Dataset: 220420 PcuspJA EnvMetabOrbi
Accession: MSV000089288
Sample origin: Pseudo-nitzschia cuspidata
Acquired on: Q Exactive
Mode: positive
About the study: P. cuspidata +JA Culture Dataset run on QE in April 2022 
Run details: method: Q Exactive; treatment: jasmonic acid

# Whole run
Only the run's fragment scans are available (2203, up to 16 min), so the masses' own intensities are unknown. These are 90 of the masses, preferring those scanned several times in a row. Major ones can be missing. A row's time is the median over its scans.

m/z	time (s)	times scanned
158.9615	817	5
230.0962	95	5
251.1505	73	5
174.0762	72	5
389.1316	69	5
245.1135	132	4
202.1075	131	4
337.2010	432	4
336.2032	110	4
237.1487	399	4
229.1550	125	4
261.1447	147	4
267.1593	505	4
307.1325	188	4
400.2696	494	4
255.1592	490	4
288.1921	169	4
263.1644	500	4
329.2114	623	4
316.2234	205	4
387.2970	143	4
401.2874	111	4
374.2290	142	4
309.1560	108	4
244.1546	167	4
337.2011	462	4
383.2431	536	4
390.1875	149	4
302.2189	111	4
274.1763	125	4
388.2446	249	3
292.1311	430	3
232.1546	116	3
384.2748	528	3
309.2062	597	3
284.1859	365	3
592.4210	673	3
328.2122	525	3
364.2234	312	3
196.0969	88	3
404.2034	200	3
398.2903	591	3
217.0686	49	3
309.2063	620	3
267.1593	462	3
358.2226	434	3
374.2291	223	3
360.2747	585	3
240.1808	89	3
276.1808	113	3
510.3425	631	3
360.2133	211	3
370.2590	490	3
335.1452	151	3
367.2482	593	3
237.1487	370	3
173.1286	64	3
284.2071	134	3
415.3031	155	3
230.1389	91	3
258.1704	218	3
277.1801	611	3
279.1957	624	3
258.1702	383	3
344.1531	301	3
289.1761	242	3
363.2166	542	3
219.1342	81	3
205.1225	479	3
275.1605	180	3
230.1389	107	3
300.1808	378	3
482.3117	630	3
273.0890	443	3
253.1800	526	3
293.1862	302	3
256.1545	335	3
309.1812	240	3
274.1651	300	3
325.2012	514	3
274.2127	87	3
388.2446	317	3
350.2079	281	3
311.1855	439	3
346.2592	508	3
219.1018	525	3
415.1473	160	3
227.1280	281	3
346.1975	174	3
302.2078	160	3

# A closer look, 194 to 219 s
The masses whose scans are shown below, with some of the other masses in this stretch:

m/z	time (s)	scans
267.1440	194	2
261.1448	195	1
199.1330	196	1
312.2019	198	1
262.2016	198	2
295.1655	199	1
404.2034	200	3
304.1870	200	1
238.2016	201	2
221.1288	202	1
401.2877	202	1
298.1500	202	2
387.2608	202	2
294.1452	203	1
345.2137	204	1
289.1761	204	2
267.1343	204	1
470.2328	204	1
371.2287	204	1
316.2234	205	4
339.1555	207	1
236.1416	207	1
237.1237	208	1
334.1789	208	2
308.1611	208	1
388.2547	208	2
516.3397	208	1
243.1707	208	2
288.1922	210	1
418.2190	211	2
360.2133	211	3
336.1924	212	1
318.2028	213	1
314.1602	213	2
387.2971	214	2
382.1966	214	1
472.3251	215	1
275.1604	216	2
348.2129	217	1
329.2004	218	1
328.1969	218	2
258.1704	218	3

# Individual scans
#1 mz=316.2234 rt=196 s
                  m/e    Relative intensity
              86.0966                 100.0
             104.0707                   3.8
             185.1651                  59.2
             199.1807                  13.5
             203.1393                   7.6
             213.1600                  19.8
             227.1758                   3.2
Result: C15H30N3O4+; most likely C15H29N3O4 as [M+H]+. No structure assigned. Confidence 0.99. Likely class: Polypeptides.
Fragment ions: m/z 213.1600 C11H21N2O2+ | m/z 203.1393 C9H19N2O3+ | m/z 199.1807 C11H23N2O+ | m/z 185.1651 C10H21N2O+ | m/z 86.0966 C5H12N+

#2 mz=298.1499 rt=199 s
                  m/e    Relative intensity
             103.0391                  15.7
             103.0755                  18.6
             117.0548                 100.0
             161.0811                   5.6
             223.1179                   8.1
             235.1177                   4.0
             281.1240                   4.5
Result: The ion is C11H24NO8+. Confidence 1.00. Likely class: Carboxylic acids and derivatives.
Fragment ions: m/z 281.1240 C11H21O8+ | m/z 235.1177 C10H19O6+ | m/z 223.1179 C9H19O6+ | m/z 161.0811 C7H13O4+ | m/z 117.0548 C5H9O3+ | m/z 103.0755 C5H11O2+ | m/z 103.0391 C4H7O3+

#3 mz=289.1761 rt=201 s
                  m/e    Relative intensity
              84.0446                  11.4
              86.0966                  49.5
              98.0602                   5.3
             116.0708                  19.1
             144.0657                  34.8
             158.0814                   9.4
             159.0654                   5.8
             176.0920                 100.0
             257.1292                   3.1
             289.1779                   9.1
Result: C13H25N2O5+; most likely C13H24N2O5 as [M+H]+. No structure assigned. Confidence 1.00. Likely class: Carboxylic acids and derivatives.
Fragment ions: m/z 289.1779 C13H25N2O5+ precursor | m/z 176.0920 C7H14NO4+ | m/z 159.0654 C7H11O4+ | m/z 158.0814 C7H12NO3+ | m/z 144.0657 C6H10NO3+ | m/z 116.0708 C5H10NO2+ | m/z 98.0602 C5H8NO+ | m/z 86.0966 C5H12N+ | m/z 84.0446 C4H6NO+

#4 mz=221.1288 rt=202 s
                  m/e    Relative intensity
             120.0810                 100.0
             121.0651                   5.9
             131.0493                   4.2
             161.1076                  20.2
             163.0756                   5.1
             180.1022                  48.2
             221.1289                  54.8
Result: Best ion formula, uncertain: C12H17N2O2+. Confidence 0.69.
Fragment ions: m/z 221.1289 C12H17N2O2+ precursor | m/z 180.1022 C10H14NO2+ | m/z 163.0756 C10H11O2+ | m/z 161.1076 C10H13N2+ | m/z 131.0493 C9H7O+ | m/z 121.0651 C8H9O+ | m/z 120.0810 C8H10N+

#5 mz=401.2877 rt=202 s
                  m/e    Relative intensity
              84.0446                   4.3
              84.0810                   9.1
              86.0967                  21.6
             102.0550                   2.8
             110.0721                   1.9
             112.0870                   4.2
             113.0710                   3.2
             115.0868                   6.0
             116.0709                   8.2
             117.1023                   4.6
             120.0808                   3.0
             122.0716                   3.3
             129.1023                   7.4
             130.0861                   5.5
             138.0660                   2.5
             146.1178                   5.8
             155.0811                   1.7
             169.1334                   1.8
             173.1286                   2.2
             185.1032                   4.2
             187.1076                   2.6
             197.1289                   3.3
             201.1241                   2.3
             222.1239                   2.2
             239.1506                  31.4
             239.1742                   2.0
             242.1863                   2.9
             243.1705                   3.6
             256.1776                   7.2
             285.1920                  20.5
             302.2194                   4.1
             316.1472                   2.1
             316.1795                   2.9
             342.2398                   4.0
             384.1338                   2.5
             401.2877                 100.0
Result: Formula candidates: C18H37N6O4+, score 0.59. The first would be C18H36N6O4 as [M+H]+. If C18H37N6O4+: assigned product ions: 342.2398 C17H32N3O4+, 302.2194 C13H28N5O3+, 285.1920 C13H25N4O3+, 256.1776 C11H22N5O2+, 243.1705 C12H23N2O3+, 242.1863 C12H24N3O2+, 239.1506 C11H19N4O2+, 201.1241 C9H17N2O3+, 197.1289 C10H17N2O2+, 187.1076 C8H15N2O3+, 185.1032 C7H13N4O2+, 173.1286 C8H17N2O2+, 169.1334 C9H17N2O+, 155.0811 C7H11N2O2+, 146.1178 C7H16NO2+, 138.0660 C6H8N3O+, 130.0861 C6H12NO2+, 129.1023 C6H13N2O+, 122.0716 C6H8N3+, 120.0808 C8H10N+, 117.1023 C5H13N2O+, 116.0709 C5H10NO2+, 115.0868 C5H11N2O+, 113.0710 C5H9N2O+, 112.0870 C5H10N3+, 110.0721 C5H8N3+, 102.0550 C4H8NO2+, 86.0967 C5H12N+, 84.0810 C5H10N+, 84.0446 C4H6NO+.

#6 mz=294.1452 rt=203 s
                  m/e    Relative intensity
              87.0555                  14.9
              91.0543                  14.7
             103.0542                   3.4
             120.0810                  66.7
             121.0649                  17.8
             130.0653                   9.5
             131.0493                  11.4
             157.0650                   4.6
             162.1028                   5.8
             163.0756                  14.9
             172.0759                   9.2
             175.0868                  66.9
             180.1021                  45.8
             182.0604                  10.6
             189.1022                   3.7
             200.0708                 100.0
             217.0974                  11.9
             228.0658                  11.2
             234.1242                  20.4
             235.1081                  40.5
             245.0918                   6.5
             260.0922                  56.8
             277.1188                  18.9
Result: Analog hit: asparaginyl-phenylalanine | NC(=O)CC(N)C(=O)NC(Cc1ccccc1)C(=O)O | [M+H]+ | delta +14.0157 | +CH2. (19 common, 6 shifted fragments) Likely C14H19N3O4, observed as [M+H]+. Suggests one more CH2 (methylated form or homolog).
Fragment ions: m/z 277.1188 C14H17N2O4+ | m/z 245.0918 C13H13N2O3+ | m/z 235.1081 C12H15N2O3+ | m/z 234.1242 C12H16N3O2+ | m/z 217.0974 C12H13N2O2+ | m/z 200.0708 C12H10NO2+ | m/z 189.1022 C11H13N2O+ | m/z 182.0604 C12H8NO+ | m/z 180.1021 C10H14NO2+ | m/z 175.0868 C10H11N2O+ | m/z 172.0759 C11H10NO+ | m/z 163.0756 C10H11O2+ | m/z 157.0650 C11H9O+ | m/z 131.0493 C9H7O+ | m/z 130.0653 C9H8N+ | m/z 121.0649 C8H9O+ | m/z 120.0810 C8H10N+ | m/z 103.0542 C8H7+ | m/z 91.0543 C7H7+ | m/z 87.0555 C3H7N2O+

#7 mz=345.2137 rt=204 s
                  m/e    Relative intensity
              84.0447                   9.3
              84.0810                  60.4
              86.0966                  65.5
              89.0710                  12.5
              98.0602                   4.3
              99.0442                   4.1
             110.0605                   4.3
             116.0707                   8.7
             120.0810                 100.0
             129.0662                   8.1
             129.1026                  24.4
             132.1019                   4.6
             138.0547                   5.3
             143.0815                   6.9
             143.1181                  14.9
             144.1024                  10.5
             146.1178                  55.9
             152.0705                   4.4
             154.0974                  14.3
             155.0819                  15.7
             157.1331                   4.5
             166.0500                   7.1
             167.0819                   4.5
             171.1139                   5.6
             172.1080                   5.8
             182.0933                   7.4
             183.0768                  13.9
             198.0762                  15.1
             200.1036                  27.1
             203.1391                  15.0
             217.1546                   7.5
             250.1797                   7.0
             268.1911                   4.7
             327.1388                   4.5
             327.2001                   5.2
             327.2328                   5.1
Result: C15H29N4O5+; most likely C15H28N4O5 as [M+H]+. No structure assigned. Confidence 0.96. Likely class: Polypeptides.
Fragment ions: m/z 217.1546 C10H21N2O3+ | m/z 203.1391 C9H19N2O3+ | m/z 200.1036 C8H14N3O3+ | m/z 198.0762 C9H12NO4+ | m/z 183.0768 C8H11N2O3+ | m/z 182.0933 C8H12N3O2+ | m/z 172.1080 C7H14N3O2+ | m/z 171.1139 C8H15N2O2+ | m/z 167.0819 C8H11N2O2+ | m/z 166.0500 C8H8NO3+ | m/z 157.1331 C8H17N2O+ | m/z 155.0819 C7H11N2O2+ | m/z 154.0974 C7H12N3O+ | m/z 152.0705 C8H10NO2+ | m/z 146.1178 C7H16NO2+ | m/z 144.1024 C7H14NO2+ | m/z 143.1181 C7H15N2O+ | m/z 143.0815 C6H11N2O2+ | m/z 138.0547 C7H8NO2+ | m/z 132.1019 C6H14NO2+ | m/z 129.1026 C6H13N2O+ | m/z 129.0662 C5H9N2O2+ | m/z 120.0810 C8H10N+ | m/z 116.0707 C5H10NO2+ | m/z 110.0605 C6H8NO+ | m/z 99.0442 C5H7O2+ | m/z 98.0602 C5H8NO+ | m/z 89.0710 C3H9N2O+ | m/z 86.0966 C5H12N+ | m/z 84.0810 C5H10N+ | m/z 84.0447 C4H6NO+

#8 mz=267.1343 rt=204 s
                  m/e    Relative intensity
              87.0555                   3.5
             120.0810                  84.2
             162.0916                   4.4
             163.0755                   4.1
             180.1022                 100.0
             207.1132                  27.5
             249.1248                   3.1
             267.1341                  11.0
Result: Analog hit: 3-hydroxypentanoyl phenylalanine | CCC(O)CC(=O)NC(Cc1ccccc1)C(=O)O | [M+H]+ | delta +0.9952 | +N -CH. (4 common, 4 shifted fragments) Likely C13H18N2O4, observed as [M+H]+. The scaffold is a hypothesis.
Fragment ions: m/z 267.1341 C13H19N2O4+ precursor | m/z 207.1132 C11H15N2O2+ | m/z 180.1022 C10H14NO2+ | m/z 163.0755 C10H11O2+ | m/z 120.0810 C8H10N+

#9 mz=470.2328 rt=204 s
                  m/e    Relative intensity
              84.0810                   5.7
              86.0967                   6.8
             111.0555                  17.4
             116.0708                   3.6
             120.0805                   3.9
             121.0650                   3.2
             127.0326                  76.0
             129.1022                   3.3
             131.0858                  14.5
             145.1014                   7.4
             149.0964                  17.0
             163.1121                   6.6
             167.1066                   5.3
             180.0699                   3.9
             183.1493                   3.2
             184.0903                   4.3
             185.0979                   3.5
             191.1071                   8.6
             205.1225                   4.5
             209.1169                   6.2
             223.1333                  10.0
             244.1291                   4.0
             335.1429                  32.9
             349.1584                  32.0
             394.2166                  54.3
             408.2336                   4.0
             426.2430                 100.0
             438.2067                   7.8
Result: Formula candidates: C22H36N3O6S+, score 0.11. Precursor loses CO2 to 426.2430. Low-mass fragments fit 163.1121 C11H15O+, 149.0964 C10H13O+, 145.1014 C11H13+, 131.0858 C10H11+, 111.0555 C5H7N2O+, 86.0967 C5H12N+, 84.0810 C5H10N+.

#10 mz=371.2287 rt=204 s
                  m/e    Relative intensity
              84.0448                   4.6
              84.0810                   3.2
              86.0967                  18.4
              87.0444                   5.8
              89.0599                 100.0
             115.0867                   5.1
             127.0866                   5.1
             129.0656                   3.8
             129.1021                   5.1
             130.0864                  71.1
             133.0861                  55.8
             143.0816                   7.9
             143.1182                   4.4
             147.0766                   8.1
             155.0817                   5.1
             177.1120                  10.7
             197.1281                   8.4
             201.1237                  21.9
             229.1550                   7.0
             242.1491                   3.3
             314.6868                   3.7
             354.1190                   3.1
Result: Formula candidates: C17H31N4O5+, score 0.17. Low-mass fragments fit 155.0817 C7H11N2O2+, 147.0766 C5H11N2O3+, 143.0816 C6H11N2O2+, 130.0864 C6H12NO2+, 129.1021 C6H13N2O+, 127.0866 C6H11N2O+, 115.0867 C5H11N2O+, 89.0599 C4H9O2+, 87.0444 C4H7O2+, 86.0967 C5H12N+.

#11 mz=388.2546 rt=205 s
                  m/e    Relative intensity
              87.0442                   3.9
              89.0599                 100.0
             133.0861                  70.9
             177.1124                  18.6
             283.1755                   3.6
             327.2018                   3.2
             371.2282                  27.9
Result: [M+NH4]+ of C16H34O9: Octaethylene glycol, OCCOCCOCCOCCOCCOCCOCCOCCO. Confidence 0.91. Likely class: Organooxygen compounds.
Possible structures for C16H34O9 [M+NH4]+ (probability): Octaethylene glycol, OCCOCCOCCOCCOCCOCCOCCOCCO: 0.91 | other: 0.09
Fragment ions: m/z 371.2282 C16H35O9+ | m/z 177.1124 C8H17O4+ | m/z 89.0599 C4H9O2+

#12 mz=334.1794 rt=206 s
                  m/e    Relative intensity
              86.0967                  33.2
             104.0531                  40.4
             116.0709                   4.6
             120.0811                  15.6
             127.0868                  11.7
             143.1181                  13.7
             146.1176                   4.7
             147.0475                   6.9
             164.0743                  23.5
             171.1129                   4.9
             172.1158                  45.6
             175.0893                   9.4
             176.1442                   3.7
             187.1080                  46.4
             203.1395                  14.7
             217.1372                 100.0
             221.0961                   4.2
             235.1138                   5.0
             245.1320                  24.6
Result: C14H28N3O4S+; most likely C14H27N3O4S as [M+H]+. No structure assigned. Confidence 0.91.
Possible structures for C14H27N3O4S [M+H]+ (probability): Met-Leu-Ala, CSCCC(N)C(=O)NC(CC(C)C)C(=O)NC(C)C(=O)O: 0.13 | Met-Ile-Ala, CCC(C)C(NC(=O)C(N)CCSC)C(=O)NC(C)C(=O)O: 0.09 | other: 0.78
Fragment ions: m/z 245.1320 C11H21N2O2S+ | m/z 221.0961 C8H17N2O3S+ | m/z 217.1372 C10H21N2OS+ | m/z 203.1395 C9H19N2O3+ | m/z 187.1080 C8H15N2O3+ | m/z 175.0893 C7H15N2OS+ | m/z 172.1158 C9H18NS+ | m/z 171.1129 C8H15N2O2+ | m/z 164.0743 C6H14NO2S+ | m/z 147.0475 C6H11O2S+ | m/z 146.1176 C7H16NO2+ | m/z 143.1181 C7H15N2O+ | m/z 127.0868 C6H11N2O+ | m/z 120.0811 C8H10N+ | m/z 116.0709 C5H10NO2+ | m/z 104.0531 C4H10NS+ | m/z 86.0967 C5H12N+

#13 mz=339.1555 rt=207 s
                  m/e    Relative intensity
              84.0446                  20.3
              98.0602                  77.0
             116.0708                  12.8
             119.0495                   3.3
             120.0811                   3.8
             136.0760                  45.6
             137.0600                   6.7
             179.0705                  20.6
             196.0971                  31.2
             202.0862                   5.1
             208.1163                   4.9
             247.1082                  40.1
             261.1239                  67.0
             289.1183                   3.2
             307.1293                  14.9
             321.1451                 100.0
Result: C16H23N2O6+; most likely C16H22N2O6 as [M+H]+. No structure assigned. Confidence 0.96. Likely class: Carboxylic acids and derivatives.
Fragment ions: m/z 321.1451 C16H21N2O5+ | m/z 307.1293 C15H19N2O5+ | m/z 261.1239 C14H17N2O3+ | m/z 247.1082 C13H15N2O3+ | m/z 202.0862 C12H12NO2+ | m/z 196.0971 C10H14NO3+ | m/z 179.0705 C10H11O3+ | m/z 137.0600 C8H9O2+ | m/z 136.0760 C8H10NO+ | m/z 116.0708 C5H10NO2+ | m/z 98.0602 C5H8NO+ | m/z 84.0446 C4H6NO+

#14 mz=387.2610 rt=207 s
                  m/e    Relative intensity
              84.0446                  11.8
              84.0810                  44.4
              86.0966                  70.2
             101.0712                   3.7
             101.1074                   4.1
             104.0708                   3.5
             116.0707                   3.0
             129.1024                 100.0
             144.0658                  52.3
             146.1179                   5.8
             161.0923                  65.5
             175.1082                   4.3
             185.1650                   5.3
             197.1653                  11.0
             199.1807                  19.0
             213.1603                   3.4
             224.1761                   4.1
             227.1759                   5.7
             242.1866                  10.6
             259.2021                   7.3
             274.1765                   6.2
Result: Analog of isoleucylisoleucyllysine (CCC(C)C(N)C(=O)NC(C(=O)NC(CCCCN)C(=O)O)C(C)CC); mass difference +13.9793, +O -H2. 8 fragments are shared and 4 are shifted. That gives C18H34N4O5 ([M+H]+). Likely change: CH2 oxidized to a carbonyl. The scaffold is a hypothesis.
Fragment ions: m/z 274.1765 C12H24N3O4+ | m/z 242.1866 C12H24N3O2+ | m/z 227.1759 C12H23N2O2+ | m/z 213.1603 C11H21N2O2+ | m/z 199.1807 C11H23N2O+ | m/z 161.0923 C6H13N2O3+ | m/z 144.0658 C6H10NO3+ | m/z 129.1024 C6H13N2O+ | m/z 116.0707 C5H10NO2+ | m/z 101.1074 C5H13N2+ | m/z 86.0966 C5H12N+ | m/z 84.0810 C5H10N+ | m/z 84.0446 C4H6NO+

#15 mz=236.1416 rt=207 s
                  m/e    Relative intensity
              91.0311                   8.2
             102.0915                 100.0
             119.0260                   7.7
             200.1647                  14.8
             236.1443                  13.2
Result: Precursor loses HCl to 200.1647. Low-mass fragments fit 102.0915 C5H12NO+.

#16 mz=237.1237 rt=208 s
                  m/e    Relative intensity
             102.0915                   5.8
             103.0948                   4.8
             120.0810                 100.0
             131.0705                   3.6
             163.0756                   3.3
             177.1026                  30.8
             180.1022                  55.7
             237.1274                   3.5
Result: [M+H]+ of C12H16N2O3; probably methyl (2S)-2-[(2-aminoacetyl)amino]-3-phenylpropanoate, COC(=O)C(Cc1ccccc1)NC(=O)CN or a near isomer. Confidence 0.74. Likely class: Carboxylic acids and derivatives.
Fragment ions: m/z 180.1022 C10H14NO2+ | m/z 177.1026 C10H13N2O+ | m/z 120.0810 C8H10N+ | m/z 102.0915 C5H12NO+

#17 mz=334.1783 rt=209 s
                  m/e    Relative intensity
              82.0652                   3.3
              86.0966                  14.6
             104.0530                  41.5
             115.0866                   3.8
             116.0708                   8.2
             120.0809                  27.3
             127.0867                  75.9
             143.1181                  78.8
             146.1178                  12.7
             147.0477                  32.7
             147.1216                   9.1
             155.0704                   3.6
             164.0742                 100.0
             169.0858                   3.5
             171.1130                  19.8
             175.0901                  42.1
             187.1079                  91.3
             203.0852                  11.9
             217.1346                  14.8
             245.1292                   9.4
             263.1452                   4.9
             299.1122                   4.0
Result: Low-mass fragments fit 171.1130 C8H15N2O2+, 146.1178 C7H16NO2+, 143.1181 C7H15N2O+, 127.0867 C6H11N2O+, 120.0809 C8H10N+, 116.0708 C5H10NO2+, 86.0966 C5H12N+.

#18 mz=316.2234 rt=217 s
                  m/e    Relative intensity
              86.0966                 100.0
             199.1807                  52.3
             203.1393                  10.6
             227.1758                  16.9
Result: C15H30N3O4+; most likely C15H29N3O4 as [M+H]+. No structure assigned. Confidence 1.00. Likely class: Polypeptides.
Possible structures for C15H29N3O4 [M+H]+ (probability): Ile-Ile-Ala, CCC(C)C(N)C(=O)NC(C(=O)NC(C)C(=O)O)C(C)CC: 0.09 | Leu-Leu-Ala, CC(C)CC(N)C(=O)NC(CC(C)C)C(=O)NC(C)C(=O)O: 0.06 | Ile-Leu-Ala, CCC(C)C(N)C(=O)NC(CC(C)C)C(=O)NC(C)C(=O)O: 0.06 | Leu-Ile-Ala, CCC(C)C(NC(=O)C(N)CC(C)C)C(=O)NC(C)C(=O)O: 0.05 | other: 0.74
Fragment ions: m/z 227.1758 C12H23N2O2+ | m/z 203.1393 C9H19N2O3+ | m/z 199.1807 C11H23N2O+ | m/z 86.0966 C5H12N+

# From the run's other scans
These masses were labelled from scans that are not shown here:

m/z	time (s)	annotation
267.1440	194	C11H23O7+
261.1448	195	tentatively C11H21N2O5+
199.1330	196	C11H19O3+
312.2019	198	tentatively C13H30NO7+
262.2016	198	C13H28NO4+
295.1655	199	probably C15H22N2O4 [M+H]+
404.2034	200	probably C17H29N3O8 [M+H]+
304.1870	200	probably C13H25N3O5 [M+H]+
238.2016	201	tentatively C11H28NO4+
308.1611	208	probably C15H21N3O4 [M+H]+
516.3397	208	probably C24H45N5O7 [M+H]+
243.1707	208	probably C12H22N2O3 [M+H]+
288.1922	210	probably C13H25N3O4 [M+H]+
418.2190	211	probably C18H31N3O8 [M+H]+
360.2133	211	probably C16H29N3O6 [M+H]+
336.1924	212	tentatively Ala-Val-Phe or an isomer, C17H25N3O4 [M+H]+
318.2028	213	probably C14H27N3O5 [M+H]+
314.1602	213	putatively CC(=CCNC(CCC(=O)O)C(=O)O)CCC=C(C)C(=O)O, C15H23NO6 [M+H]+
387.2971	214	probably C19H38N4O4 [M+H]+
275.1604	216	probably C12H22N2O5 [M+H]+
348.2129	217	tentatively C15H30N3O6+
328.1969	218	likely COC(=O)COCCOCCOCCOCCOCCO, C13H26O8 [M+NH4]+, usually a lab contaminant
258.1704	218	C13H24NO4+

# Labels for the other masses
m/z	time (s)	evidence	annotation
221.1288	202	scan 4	tentatively C12H17N2O2+
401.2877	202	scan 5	no label
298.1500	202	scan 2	C11H24NO8+
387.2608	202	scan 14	probably C18H34N4O5 [M+H]+
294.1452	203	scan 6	probably C14H19N3O4 [M+H]+
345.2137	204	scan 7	probably C15H28N4O5 [M+H]+
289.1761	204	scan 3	probably C13H24N2O5 [M+H]+
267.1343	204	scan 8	probably C13H18N2O4 [M+H]+
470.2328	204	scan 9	no label
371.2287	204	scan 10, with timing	probably [M+H]+ of the molecule that gives 388.2547 (Octaethylene glycol), usually a lab contaminant
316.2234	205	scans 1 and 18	probably C15H29N3O4 [M+H]+
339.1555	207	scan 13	probably C16H22N2O6 [M+H]+
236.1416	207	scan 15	no label
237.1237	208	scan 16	likely methyl (2S)-2-[(2-aminoacetyl)amino]-3-phenylpropanoate or an isomer, C12H16N2O3 [M+H]+
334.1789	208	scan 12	probably C14H27N3O4S [M+H]+
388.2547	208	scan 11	Octaethylene glycol, C16H34O9 [M+NH4]+, usually a lab contaminant
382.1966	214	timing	probably [M+Na]+ of the molecule that gives 360.2133 (C16H29N3O6)
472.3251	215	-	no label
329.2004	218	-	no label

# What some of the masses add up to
- At 208 s, 2 masses probably come from one molecule, Octaethylene glycol (C16H34O9), usually a lab contaminant: 388.2547 [M+NH4]+ and 371.2287 [M+H]+.
- At 211 s, 2 masses probably come from one molecule, C16H29N3O6: 360.2133 [M+H]+ and 382.1966 [M+Na]+.